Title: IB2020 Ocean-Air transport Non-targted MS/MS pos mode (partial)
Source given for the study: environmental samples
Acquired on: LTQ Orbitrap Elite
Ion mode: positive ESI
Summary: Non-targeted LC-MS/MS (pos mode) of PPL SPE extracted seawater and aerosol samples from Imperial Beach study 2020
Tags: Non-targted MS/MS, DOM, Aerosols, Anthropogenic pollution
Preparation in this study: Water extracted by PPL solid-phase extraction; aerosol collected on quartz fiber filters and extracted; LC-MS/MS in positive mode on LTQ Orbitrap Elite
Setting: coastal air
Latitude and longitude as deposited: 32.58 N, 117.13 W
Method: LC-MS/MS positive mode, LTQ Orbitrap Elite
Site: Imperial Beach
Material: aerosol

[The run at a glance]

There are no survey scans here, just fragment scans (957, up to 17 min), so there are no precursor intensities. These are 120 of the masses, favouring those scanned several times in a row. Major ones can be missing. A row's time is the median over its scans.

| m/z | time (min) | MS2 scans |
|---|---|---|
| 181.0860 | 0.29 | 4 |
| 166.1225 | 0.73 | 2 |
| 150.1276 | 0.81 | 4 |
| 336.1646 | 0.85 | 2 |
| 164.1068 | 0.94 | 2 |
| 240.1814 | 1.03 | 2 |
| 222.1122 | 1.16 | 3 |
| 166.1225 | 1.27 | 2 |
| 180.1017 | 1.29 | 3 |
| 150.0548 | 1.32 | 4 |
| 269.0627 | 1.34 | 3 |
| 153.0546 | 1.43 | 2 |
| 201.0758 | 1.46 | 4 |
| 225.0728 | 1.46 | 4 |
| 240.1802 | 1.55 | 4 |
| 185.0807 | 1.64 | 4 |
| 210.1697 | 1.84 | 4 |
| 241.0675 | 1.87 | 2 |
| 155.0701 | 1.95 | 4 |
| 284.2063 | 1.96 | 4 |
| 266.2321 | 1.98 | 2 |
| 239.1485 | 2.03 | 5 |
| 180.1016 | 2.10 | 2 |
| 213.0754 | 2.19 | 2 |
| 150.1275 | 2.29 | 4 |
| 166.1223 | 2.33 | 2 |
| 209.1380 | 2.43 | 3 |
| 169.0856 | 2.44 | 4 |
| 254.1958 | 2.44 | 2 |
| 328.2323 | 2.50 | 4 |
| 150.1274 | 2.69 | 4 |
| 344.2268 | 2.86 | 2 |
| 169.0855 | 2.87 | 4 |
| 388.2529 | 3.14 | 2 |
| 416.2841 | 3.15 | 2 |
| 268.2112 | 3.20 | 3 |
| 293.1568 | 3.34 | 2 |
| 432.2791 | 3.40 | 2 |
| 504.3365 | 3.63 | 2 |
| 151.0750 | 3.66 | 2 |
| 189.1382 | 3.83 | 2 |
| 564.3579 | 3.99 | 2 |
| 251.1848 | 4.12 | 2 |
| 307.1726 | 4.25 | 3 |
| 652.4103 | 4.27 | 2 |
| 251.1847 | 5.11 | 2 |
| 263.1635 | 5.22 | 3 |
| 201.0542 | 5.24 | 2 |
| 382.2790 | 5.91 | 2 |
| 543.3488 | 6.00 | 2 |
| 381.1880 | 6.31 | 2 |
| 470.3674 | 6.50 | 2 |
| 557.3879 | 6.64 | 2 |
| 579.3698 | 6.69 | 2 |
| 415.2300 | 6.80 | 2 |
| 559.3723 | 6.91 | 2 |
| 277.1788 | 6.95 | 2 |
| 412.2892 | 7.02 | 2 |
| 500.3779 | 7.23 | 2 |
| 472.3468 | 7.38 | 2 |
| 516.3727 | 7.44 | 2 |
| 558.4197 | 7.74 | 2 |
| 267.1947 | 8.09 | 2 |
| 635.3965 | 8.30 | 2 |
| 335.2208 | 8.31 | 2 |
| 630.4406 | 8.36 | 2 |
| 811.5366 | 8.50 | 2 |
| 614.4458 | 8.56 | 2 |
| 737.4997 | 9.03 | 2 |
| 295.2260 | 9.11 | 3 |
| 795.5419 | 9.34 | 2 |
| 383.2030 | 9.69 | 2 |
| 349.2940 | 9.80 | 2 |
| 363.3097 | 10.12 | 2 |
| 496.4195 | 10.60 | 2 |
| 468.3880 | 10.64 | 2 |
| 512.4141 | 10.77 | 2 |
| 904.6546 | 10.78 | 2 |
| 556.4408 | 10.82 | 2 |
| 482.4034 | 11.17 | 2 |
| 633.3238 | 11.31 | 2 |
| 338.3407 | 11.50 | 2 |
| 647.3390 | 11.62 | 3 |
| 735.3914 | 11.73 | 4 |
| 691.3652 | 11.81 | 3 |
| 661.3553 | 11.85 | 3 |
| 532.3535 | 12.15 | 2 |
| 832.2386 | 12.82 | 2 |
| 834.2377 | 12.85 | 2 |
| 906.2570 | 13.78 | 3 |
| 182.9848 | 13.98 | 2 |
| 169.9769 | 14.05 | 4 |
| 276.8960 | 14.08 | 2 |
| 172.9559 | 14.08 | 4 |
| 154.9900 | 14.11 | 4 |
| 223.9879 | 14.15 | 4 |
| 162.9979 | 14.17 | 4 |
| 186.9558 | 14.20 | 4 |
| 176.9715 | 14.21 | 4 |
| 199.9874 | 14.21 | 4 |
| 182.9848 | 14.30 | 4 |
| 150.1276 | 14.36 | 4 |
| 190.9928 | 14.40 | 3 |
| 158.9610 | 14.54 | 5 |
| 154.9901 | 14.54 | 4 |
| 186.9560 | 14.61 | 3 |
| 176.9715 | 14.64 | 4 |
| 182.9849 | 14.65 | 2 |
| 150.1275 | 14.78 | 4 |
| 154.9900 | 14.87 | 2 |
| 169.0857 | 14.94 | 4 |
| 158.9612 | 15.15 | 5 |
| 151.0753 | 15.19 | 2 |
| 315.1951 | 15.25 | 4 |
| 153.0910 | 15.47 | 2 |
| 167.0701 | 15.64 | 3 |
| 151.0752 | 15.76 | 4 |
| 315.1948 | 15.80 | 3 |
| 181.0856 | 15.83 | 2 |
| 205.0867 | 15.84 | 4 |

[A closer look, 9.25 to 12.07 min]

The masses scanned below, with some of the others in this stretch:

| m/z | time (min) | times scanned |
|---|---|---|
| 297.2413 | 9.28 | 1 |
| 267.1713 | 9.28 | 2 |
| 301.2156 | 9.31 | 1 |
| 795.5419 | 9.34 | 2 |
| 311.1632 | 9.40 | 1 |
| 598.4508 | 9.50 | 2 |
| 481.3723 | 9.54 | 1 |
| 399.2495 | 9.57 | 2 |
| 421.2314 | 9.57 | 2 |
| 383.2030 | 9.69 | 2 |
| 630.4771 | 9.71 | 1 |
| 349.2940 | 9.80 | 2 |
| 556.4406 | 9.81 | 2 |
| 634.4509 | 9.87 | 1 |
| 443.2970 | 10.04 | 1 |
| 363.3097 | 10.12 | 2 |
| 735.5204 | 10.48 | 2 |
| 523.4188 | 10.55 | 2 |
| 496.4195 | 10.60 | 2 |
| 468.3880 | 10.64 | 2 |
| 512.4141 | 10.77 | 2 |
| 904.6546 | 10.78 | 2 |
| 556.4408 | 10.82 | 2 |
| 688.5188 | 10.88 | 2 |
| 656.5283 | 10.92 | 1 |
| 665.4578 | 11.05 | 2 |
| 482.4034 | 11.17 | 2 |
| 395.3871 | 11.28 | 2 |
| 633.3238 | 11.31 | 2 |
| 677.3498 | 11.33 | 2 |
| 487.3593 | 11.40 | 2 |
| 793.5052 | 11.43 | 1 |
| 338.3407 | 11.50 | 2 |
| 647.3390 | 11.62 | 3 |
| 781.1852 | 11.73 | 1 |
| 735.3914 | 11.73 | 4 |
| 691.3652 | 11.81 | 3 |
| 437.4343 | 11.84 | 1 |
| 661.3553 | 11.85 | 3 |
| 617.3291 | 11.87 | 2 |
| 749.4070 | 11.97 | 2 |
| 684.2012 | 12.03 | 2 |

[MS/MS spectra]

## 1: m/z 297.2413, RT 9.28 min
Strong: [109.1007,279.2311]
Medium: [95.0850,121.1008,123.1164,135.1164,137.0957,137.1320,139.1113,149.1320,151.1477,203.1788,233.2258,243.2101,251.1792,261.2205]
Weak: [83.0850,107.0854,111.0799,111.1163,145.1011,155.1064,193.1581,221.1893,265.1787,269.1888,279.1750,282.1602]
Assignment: Likely formula C18H32O3 ([M+H]+, ion C18H33O3+).
Peak assignments:
- 83.0850 = C6H11+
- 95.0850 = C7H11+
- 107.0854 = C8H11+
- 109.1007 = C8H13+
- 111.0799 = C7H11O+
- 111.1163 = C8H15+
- 121.1008 = C9H13+
- 123.1164 = C9H15+
- 135.1164 = C10H15+
- 137.0957 = C9H13O+
- 137.1320 = C10H17+
- 139.1113 = C9H15O+
- 145.1011 = C11H13+
- 149.1320 = C11H17+
- 151.1477 = C11H19+
- 155.1064 = C9H15O2+
- 193.1581 = C13H21O+
- 203.1788 = C15H23+
- 221.1893 = C15H25O+ (C3H8O2 lost)
- 233.2258 = C17H29+ (CH2O2 + H2O lost)
- 243.2101 = C18H27+ (3 H2O lost)
- 261.2205 = C18H29O+ (2 H2O lost)
- 279.2311 = C18H31O2+ (H2O lost)

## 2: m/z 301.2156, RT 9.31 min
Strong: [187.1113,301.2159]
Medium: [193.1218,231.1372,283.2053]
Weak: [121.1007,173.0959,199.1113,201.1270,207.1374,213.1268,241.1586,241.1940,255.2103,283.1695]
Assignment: Ion formula C20H29O2+; adduct and structure open.
Peak assignments:
- 187.1113 = C13H15O+
- 193.1218 = C12H17O2+
- 199.1113 = C14H15O+
- 201.1270 = C14H17O+
- 207.1374 = C13H19O2+ (C7H10 lost)
- 213.1268 = C15H17O+ (C5H12O lost)
- 231.1372 = C15H19O2+ (C5H10 lost)
- 241.1586 = C17H21O+ (C3H8O lost)
- 241.1940 = C18H25+ (C2H4O2 lost)
- 283.2053 = C20H27O+ (H2O lost)
- 301.2159 = C20H29O2+ precursor

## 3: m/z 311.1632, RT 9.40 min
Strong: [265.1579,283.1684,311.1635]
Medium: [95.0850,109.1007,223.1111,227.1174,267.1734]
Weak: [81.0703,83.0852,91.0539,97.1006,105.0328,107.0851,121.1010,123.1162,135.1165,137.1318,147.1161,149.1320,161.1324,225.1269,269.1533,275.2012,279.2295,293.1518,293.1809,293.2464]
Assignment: Ion formula C20H23O3+; adduct and structure open.
Peak assignments:
- 81.0703 = C6H9+
- 83.0852 = C6H11+
- 91.0539 = C7H7+
- 95.0850 = C7H11+
- 97.1006 = C7H13+
- 105.0328 = C7H5O+
- 107.0851 = C8H11+
- 109.1007 = C8H13+
- 121.1010 = C9H13+
- 123.1162 = C9H15+
- 135.1165 = C10H15+
- 137.1318 = C10H17+
- 149.1320 = C11H17+
- 223.1111 = C16H15O+ (C4H8O2 lost)
- 225.1269 = C16H17O+ (C4H6O2 lost)
- 265.1579 = C19H21O+ (CH2O2 lost)
- 267.1734 = C19H23O+ (CO2 lost)
- 283.1684 = C19H23O2+ (CO lost)
- 293.1518 = C20H21O2+ (H2O lost)
- 311.1635 = C20H23O3+ precursor

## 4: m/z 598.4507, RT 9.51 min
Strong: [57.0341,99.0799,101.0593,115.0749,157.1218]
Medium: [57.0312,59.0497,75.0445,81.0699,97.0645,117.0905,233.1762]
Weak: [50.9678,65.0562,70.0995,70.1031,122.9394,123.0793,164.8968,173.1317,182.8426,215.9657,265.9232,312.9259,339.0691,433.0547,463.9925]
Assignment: Likely formula C30H60O10 ([M+NH4]+, ion C30H64NO10+).
Possible structures for C30H60O10 [M+NH4]+ (probability):
- C=CCOC(C)COC(C)COC(C)COC(C)COC(C)COC(C)COC(C)COC(C)COC(C)CO (in silico), p=9%
- C=CCOCC(C)OCC(C)OCC(C)OCC(C)OCC(C)OCC(C)OCC(C)OCC(C)OCC(C)O (in silico), p=8%
- something else, p=83%
Peak assignments:
- 57.0341 = C3H5O+
- 59.0497 = C3H7O+
- 75.0445 = C3H7O2+
- 81.0699 = C6H9+
- 97.0645 = C6H9O+
- 99.0799 = C6H11O+
- 101.0593 = C5H9O2+
- 115.0749 = C6H11O2+
- 117.0905 = C6H13O2+
- 123.0793 = C8H11O+
- 157.1218 = C9H17O2+
- 173.1317 = C13H17+

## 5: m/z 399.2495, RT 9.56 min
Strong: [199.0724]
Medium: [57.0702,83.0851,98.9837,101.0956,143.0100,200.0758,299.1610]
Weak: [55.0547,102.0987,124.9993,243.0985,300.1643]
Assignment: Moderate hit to Tri(butoxyethyl)phosphate, CCCCOCCOP(=O)(OCCOCCCC)OCCOCCCC; C18H39O7P as [M+H]+. The formula is firmer than the structure.
Peak assignments:
- 57.0702 = C4H9+
- 83.0851 = C6H11+
- 98.9837 = H4O4P+
- 101.0956 = C6H13O+
- 124.9993 = C2H6O4P+
- 143.0100 = C2H8O5P+
- 199.0724 = C6H16O5P+
- 243.0985 = C8H20O6P+
- 299.1610 = C12H28O6P+

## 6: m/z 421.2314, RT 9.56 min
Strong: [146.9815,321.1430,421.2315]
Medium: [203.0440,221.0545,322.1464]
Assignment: Elutes with scan 5, and together they fit one molecule, C18H39O7P, as [M+H]+ there and [M+Na]+ here. So this ion is probably C18H39NaO7P+.
Possible structures for C18H39O7P [M+Na]+ (probability):
- Tri(butoxyethyl)phosphate, CCCCOCCOP(=O)(OCCOCCCC)OCCOCCCC, p=17%
- something else, p=83%
Peak assignments:
- 146.9815 = C2H5NaO4P+
- 203.0440 = C6H13NaO4P+
- 221.0545 = C6H15NaO5P+
- 321.1430 = C12H27NaO6P+
- 421.2315 = C18H39NaO7P+ precursor

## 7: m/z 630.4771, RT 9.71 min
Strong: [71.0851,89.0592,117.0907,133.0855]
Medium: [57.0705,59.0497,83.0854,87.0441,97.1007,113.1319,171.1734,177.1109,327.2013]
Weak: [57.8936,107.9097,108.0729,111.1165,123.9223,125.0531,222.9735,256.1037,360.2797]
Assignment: Likely formula C31H64O11 ([M+NH4]+, ion C31H68NO11+). Likely class: Organooxygen compounds.
Possible structures for C31H64O11 [M+NH4]+ (probability):
- CCCCCCCCOCC(C)OCC(C)OCC(C)OCCOCCOCCOCCOCCOCCOCCO (in silico), p=15%
- CCCCCCCCCCCOCCOCCOCCOCCOCCOCCOCCOCCOCCOCCO, p=3%
- something else, p=82%
Peak assignments:
- 57.0705 = C4H9+
- 59.0497 = C3H7O+
- 71.0851 = C5H11+
- 83.0854 = C6H11+
- 87.0441 = C4H7O2+
- 89.0592 = C4H9O2+
- 97.1007 = C7H13+
- 111.1165 = C8H15+
- 113.1319 = C8H17+
- 117.0907 = C6H13O2+
- 133.0855 = C6H13O3+
- 171.1734 = C11H23O+
- 177.1109 = C8H17O4+

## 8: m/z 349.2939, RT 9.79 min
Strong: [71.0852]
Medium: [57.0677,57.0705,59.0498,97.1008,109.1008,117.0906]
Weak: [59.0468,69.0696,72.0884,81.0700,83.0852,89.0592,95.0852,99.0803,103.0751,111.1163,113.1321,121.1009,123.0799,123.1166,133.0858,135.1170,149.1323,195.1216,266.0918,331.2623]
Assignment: Likely formula C19H40O5 ([M+H]+, ion C19H41O5+).
Peak assignments:
- 57.0705 = C4H9+
- 59.0498 = C3H7O+
- 69.0696 = C5H9+
- 71.0852 = C5H11+
- 83.0852 = C6H11+
- 95.0852 = C7H11+
- 97.1008 = C7H13+
- 103.0751 = C5H11O2+
- 109.1008 = C8H13+
- 111.1163 = C8H15+
- 113.1321 = C8H17+
- 117.0906 = C6H13O2+
- 123.1166 = C9H15+
- 135.1170 = C10H15+

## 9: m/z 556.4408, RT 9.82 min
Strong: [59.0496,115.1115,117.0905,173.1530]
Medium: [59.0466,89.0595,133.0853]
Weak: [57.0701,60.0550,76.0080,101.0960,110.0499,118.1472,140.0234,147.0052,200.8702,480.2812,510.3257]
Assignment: Likely formula C28H58O9 ([M+NH4]+, ion C28H62NO9+). Likely class: Organooxygen compounds.
Peak assignments:
- 57.0701 = C4H9+
- 59.0496 = C3H7O+
- 89.0595 = C4H9O2+
- 101.0960 = C6H13O+
- 115.1115 = C7H15O+
- 117.0905 = C6H13O2+
- 133.0853 = C6H13O3+
- 173.1530 = C10H21O2+

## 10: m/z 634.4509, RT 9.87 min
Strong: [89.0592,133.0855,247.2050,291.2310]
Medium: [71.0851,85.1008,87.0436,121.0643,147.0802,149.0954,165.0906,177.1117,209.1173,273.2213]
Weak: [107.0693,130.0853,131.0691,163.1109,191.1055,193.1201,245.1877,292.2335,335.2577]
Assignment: Ion formula C33H64NO10+; adduct and structure open.
Peak assignments:
- 71.0851 = C5H11+
- 85.1008 = C6H13+
- 87.0436 = C4H7O2+
- 89.0592 = C4H9O2+
- 107.0693 = C4H11O3+
- 121.0643 = C8H9O+
- 131.0691 = C6H11O3+
- 133.0855 = C6H13O3+
- 147.0802 = C10H11O+
- 149.0954 = C10H13O+
- 163.1109 = C11H15O+
- 165.0906 = C10H13O2+
- 177.1117 = C8H17O4+
- 191.1055 = C12H15O2+
- 209.1173 = C12H17O3+
- 247.2050 = C17H27O+
- 273.2213 = C19H29O+
- 291.2310 = C19H31O2+

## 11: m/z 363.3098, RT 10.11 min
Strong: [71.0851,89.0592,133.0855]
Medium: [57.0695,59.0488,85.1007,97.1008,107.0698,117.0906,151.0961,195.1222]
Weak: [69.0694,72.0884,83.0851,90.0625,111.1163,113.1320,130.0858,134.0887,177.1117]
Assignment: Likely formula C20H42O5 ([M+H]+, ion C20H43O5+). Likely class: Organooxygen compounds.
Possible structures for C20H42O5 [M+H]+ (probability):
- CCCCC(CC)COCC(C)OCC(C)OCC(C)OCC(C)O, p=17%
- CCCCCCCCOCC(C)OCC(C)OCC(C)OCC(C)O, p=14%
- 3,6,9,12-Tetraoxatetracosan-1-ol, CCCCCCCCCCCCOCCOCCOCCOCCO, p=7%
- 2-[2-[2-(2-octoxypropoxy)propoxy]propoxy]propan-1-ol, CCCCCCCCOC(C)COC(C)COC(C)COC(C)CO, p=4%
- CCCCC(CC)COC(C)COC(C)COC(C)COC(C)CO, p=3%
- something else, p=55%
Peak assignments:
- 57.0695 = C4H9+
- 59.0488 = C3H7O+
- 71.0851 = C5H11+
- 83.0851 = C6H11+
- 85.1007 = C6H13+
- 97.1008 = C7H13+
- 107.0698 = C4H11O3+
- 111.1163 = C8H15+
- 113.1320 = C8H17+
- 117.0906 = C6H13O2+
- 151.0961 = C6H15O4+
- 195.1222 = C8H19O5+

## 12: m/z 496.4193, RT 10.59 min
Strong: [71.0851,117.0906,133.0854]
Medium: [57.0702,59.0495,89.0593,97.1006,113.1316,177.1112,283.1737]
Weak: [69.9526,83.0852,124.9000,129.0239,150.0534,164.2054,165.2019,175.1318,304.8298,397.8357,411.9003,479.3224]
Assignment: Likely formula C26H54O7 ([M+NH4]+, ion C26H58NO7+). Likely class: Organooxygen compounds.
Possible structures for C26H54O7 [M+NH4]+ (probability):
- 3,6,9,12,15,18-Hexaoxadotriacontan-1-ol, CCCCCCCCCCCCCCOCCOCCOCCOCCOCCOCCO, p=24%
- something else, p=76%
Peak assignments:
- 57.0702 = C4H9+
- 59.0495 = C3H7O+
- 71.0851 = C5H11+
- 83.0852 = C6H11+
- 97.1006 = C7H13+
- 113.1316 = C8H17+
- 117.0906 = C6H13O2+
- 175.1318 = C9H19O3+
- 283.1737 = C12H27O7+

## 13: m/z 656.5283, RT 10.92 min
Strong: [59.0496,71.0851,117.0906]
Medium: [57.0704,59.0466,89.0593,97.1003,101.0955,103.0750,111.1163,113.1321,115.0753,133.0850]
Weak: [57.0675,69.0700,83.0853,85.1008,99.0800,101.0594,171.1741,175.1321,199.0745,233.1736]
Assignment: Likely formula C34H70O10 ([M+NH4]+, ion C34H74NO10+). Likely class: Organooxygen compounds.
Peak assignments:
- 57.0704 = C4H9+
- 59.0496 = C3H7O+
- 69.0700 = C5H9+
- 71.0851 = C5H11+
- 83.0853 = C6H11+
- 85.1008 = C6H13+
- 97.1003 = C7H13+
- 99.0800 = C6H11O+
- 101.0594 = C5H9O2+
- 101.0955 = C6H13O+
- 103.0750 = C5H11O2+
- 111.1163 = C8H15+
- 113.1321 = C8H17+
- 115.0753 = C6H11O2+
- 117.0906 = C6H13O2+
- 171.1741 = C11H23O+
- 175.1321 = C9H19O3+
- 199.0745 = C13H11O2+
- 233.1736 = C12H25O4+

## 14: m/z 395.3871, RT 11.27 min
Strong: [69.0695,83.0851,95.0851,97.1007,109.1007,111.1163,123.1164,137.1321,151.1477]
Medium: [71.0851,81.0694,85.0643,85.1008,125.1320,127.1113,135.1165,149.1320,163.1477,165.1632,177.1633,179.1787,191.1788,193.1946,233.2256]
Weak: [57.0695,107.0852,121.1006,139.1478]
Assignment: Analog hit: FA 22:1 | [M+H]+ | delta +56.0626 | +C4H8. Ion C26H51O2+, neutral C26H50O2. Reads as C4H8 more (longer chain). The formula is firmer than the structure.
Peak assignments:
- 57.0695 = C4H9+
- 69.0695 = C5H9+
- 71.0851 = C5H11+
- 81.0694 = C6H9+
- 83.0851 = C6H11+
- 85.0643 = C5H9O+
- 85.1008 = C6H13+
- 95.0851 = C7H11+
- 97.1007 = C7H13+
- 107.0852 = C8H11+
- 109.1007 = C8H13+
- 111.1163 = C8H15+
- 121.1006 = C9H13+
- 123.1164 = C9H15+
- 125.1320 = C9H17+
- 127.1113 = C8H15O+
- 135.1165 = C10H15+
- 137.1321 = C10H17+
- 139.1478 = C10H19+
- 149.1320 = C11H17+
- 151.1477 = C11H19+
- 163.1477 = C12H19+
- 165.1632 = C12H21+
- 177.1633 = C13H21+
- 179.1787 = C13H23+
- 191.1788 = C14H23+
- 193.1946 = C14H25+

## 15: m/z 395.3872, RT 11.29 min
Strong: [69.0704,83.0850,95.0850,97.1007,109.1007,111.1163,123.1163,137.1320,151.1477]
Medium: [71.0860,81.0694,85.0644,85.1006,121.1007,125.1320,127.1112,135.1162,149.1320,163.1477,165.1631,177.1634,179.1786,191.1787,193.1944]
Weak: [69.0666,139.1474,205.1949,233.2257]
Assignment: Likely formula C26H50O2 ([M+H]+, ion C26H51O2+).
Peak assignments:
- 69.0704 = C5H9+
- 71.0860 = C5H11+
- 81.0694 = C6H9+
- 83.0850 = C6H11+
- 85.0644 = C5H9O+
- 85.1006 = C6H13+
- 95.0850 = C7H11+
- 97.1007 = C7H13+
- 109.1007 = C8H13+
- 111.1163 = C8H15+
- 121.1007 = C9H13+
- 123.1163 = C9H15+
- 125.1320 = C9H17+
- 127.1112 = C8H15O+
- 135.1162 = C10H15+
- 137.1320 = C10H17+
- 139.1474 = C10H19+
- 149.1320 = C11H17+
- 151.1477 = C11H19+
- 163.1477 = C12H19+
- 165.1631 = C12H21+
- 177.1634 = C13H21+
- 179.1786 = C13H23+
- 191.1787 = C14H23+
- 193.1944 = C14H25+
- 205.1949 = C15H25+

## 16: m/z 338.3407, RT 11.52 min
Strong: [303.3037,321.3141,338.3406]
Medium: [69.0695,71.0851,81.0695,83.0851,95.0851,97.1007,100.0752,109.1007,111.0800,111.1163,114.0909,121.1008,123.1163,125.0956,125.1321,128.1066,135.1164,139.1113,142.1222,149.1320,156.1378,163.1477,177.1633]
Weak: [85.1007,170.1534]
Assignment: C22H43NO, seen as [M+H]+: FA 22:1 amide. (fatty acid amide).
Peak assignments:
- 81.0695 = C6H9+
- 83.0851 = C6H11+
- 85.1007 = C6H13+
- 95.0851 = C7H11+
- 97.1007 = C7H13+
- 100.0752 = C5H10NO+
- 109.1007 = C8H13+
- 111.0800 = C7H11O+
- 111.1163 = C8H15+
- 114.0909 = C6H12NO+
- 121.1008 = C9H13+
- 123.1163 = C9H15+
- 125.0956 = C8H13O+
- 125.1321 = C9H17+
- 128.1066 = C7H14NO+
- 135.1164 = C10H15+
- 139.1113 = C9H15O+
- 142.1222 = C8H16NO+
- 149.1320 = C11H17+
- 156.1378 = C9H18NO+
- 163.1477 = C12H19+
- 170.1534 = C10H20NO+
- 177.1633 = C13H21+
- 303.3037 = C22H39+ (H2O + NH3 lost)
- 321.3141 = C22H41O+ (NH3 lost)
- 338.3406 = C22H44NO+ precursor

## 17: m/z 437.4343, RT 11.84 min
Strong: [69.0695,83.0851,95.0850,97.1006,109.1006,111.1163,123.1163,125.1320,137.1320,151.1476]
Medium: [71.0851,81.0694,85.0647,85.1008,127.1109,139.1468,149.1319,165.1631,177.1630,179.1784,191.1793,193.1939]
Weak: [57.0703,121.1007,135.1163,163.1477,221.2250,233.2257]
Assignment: Ion formula C29H57O2+; adduct and structure open.
Peak assignments:
- 57.0703 = C4H9+
- 69.0695 = C5H9+
- 71.0851 = C5H11+
- 81.0694 = C6H9+
- 83.0851 = C6H11+
- 85.0647 = C5H9O+
- 85.1008 = C6H13+
- 95.0850 = C7H11+
- 97.1006 = C7H13+
- 109.1006 = C8H13+
- 111.1163 = C8H15+
- 121.1007 = C9H13+
- 123.1163 = C9H15+
- 125.1320 = C9H17+
- 127.1109 = C8H15O+
- 135.1163 = C10H15+
- 137.1320 = C10H17+
- 139.1468 = C10H19+
- 149.1319 = C11H17+
- 151.1476 = C11H19+
- 163.1477 = C12H19+
- 165.1631 = C12H21+
- 177.1630 = C13H21+
- 179.1784 = C13H23+
- 191.1793 = C14H23+
- 193.1939 = C14H25+
- 221.2250 = C16H29+
- 233.2257 = C17H29+

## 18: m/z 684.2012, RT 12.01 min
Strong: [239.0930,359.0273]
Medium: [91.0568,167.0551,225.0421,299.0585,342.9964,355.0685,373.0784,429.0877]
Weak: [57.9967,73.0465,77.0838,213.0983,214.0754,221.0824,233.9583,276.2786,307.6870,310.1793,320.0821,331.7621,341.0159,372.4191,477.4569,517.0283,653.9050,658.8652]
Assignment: Likely siloxane background ion.

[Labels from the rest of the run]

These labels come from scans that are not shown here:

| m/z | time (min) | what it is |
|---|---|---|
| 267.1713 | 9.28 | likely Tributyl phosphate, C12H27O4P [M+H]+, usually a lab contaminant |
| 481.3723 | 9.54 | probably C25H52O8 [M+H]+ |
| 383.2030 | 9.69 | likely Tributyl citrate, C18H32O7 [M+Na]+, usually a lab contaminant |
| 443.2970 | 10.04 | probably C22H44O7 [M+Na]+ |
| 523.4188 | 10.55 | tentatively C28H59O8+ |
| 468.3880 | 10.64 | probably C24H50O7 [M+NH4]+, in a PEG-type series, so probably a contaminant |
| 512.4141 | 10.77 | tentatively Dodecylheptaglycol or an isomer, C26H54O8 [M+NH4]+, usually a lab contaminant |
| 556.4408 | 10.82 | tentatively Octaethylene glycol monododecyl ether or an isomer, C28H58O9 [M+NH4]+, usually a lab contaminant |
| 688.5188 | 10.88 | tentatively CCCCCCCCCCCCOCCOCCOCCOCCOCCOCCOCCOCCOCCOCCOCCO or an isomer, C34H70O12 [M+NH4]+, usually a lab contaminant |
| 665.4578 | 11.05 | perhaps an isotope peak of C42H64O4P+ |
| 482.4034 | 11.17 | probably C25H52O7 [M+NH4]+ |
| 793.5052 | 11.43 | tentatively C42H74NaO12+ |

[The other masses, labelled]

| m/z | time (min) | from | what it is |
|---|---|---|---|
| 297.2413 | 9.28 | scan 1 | probably C18H32O3 [M+H]+ |
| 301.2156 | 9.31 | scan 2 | C20H29O2+ |
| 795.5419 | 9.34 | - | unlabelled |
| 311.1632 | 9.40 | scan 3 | C20H23O3+ |
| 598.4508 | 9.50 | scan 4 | probably C30H60O10 [M+NH4]+ |
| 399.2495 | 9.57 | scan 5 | tentatively Tri(butoxyethyl)phosphate or an isomer, C18H39O7P [M+H]+, usually a lab contaminant |
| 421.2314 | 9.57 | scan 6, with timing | probably [M+Na]+ of the molecule that gives 399.2495 (tentatively Tri(butoxyethyl)phosphate or an isomer), usually a lab contaminant |
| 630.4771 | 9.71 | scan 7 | probably C31H64O11 [M+NH4]+ |
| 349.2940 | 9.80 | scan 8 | probably C19H40O5 [M+H]+ |
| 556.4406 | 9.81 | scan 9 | probably C28H58O9 [M+NH4]+, in a PEG-type series, so probably a contaminant |
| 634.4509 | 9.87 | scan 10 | C33H64NO10+ |
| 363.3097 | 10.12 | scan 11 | probably C20H42O5 [M+H]+ |
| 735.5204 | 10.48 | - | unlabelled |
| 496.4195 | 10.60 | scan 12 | probably C26H54O7 [M+NH4]+ |
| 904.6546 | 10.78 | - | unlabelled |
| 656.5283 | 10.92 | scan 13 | probably C34H70O10 [M+NH4]+ |
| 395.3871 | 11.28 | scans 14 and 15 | probably C26H50O2 [M+H]+ |
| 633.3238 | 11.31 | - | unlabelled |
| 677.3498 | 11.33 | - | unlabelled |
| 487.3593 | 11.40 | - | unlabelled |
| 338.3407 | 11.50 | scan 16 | putatively FA 22:1 amide, C22H43NO [M+H]+, usually a lab contaminant |
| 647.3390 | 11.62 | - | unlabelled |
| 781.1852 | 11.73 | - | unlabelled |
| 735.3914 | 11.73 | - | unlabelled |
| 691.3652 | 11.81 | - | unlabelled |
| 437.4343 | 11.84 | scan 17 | C29H57O2+ |
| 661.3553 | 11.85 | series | probably a PEG-type polymer or detergent, one of a series 44.026 Da apart in neutral mass |
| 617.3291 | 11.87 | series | probably a PEG-type polymer or detergent, one of a series 44.026 Da apart in neutral mass |
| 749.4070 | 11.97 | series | probably a PEG-type polymer or detergent, one of a series 44.026 Da apart in neutral mass |
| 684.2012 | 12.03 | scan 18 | probably a siloxane background ion |

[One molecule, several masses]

- At 9.57 min, 2 masses probably come from one molecule, tentatively Tri(butoxyethyl)phosphate or an isomer (C18H39O7P), usually a lab contaminant: 399.2495 [M+H]+ and 421.2314 [M+Na]+.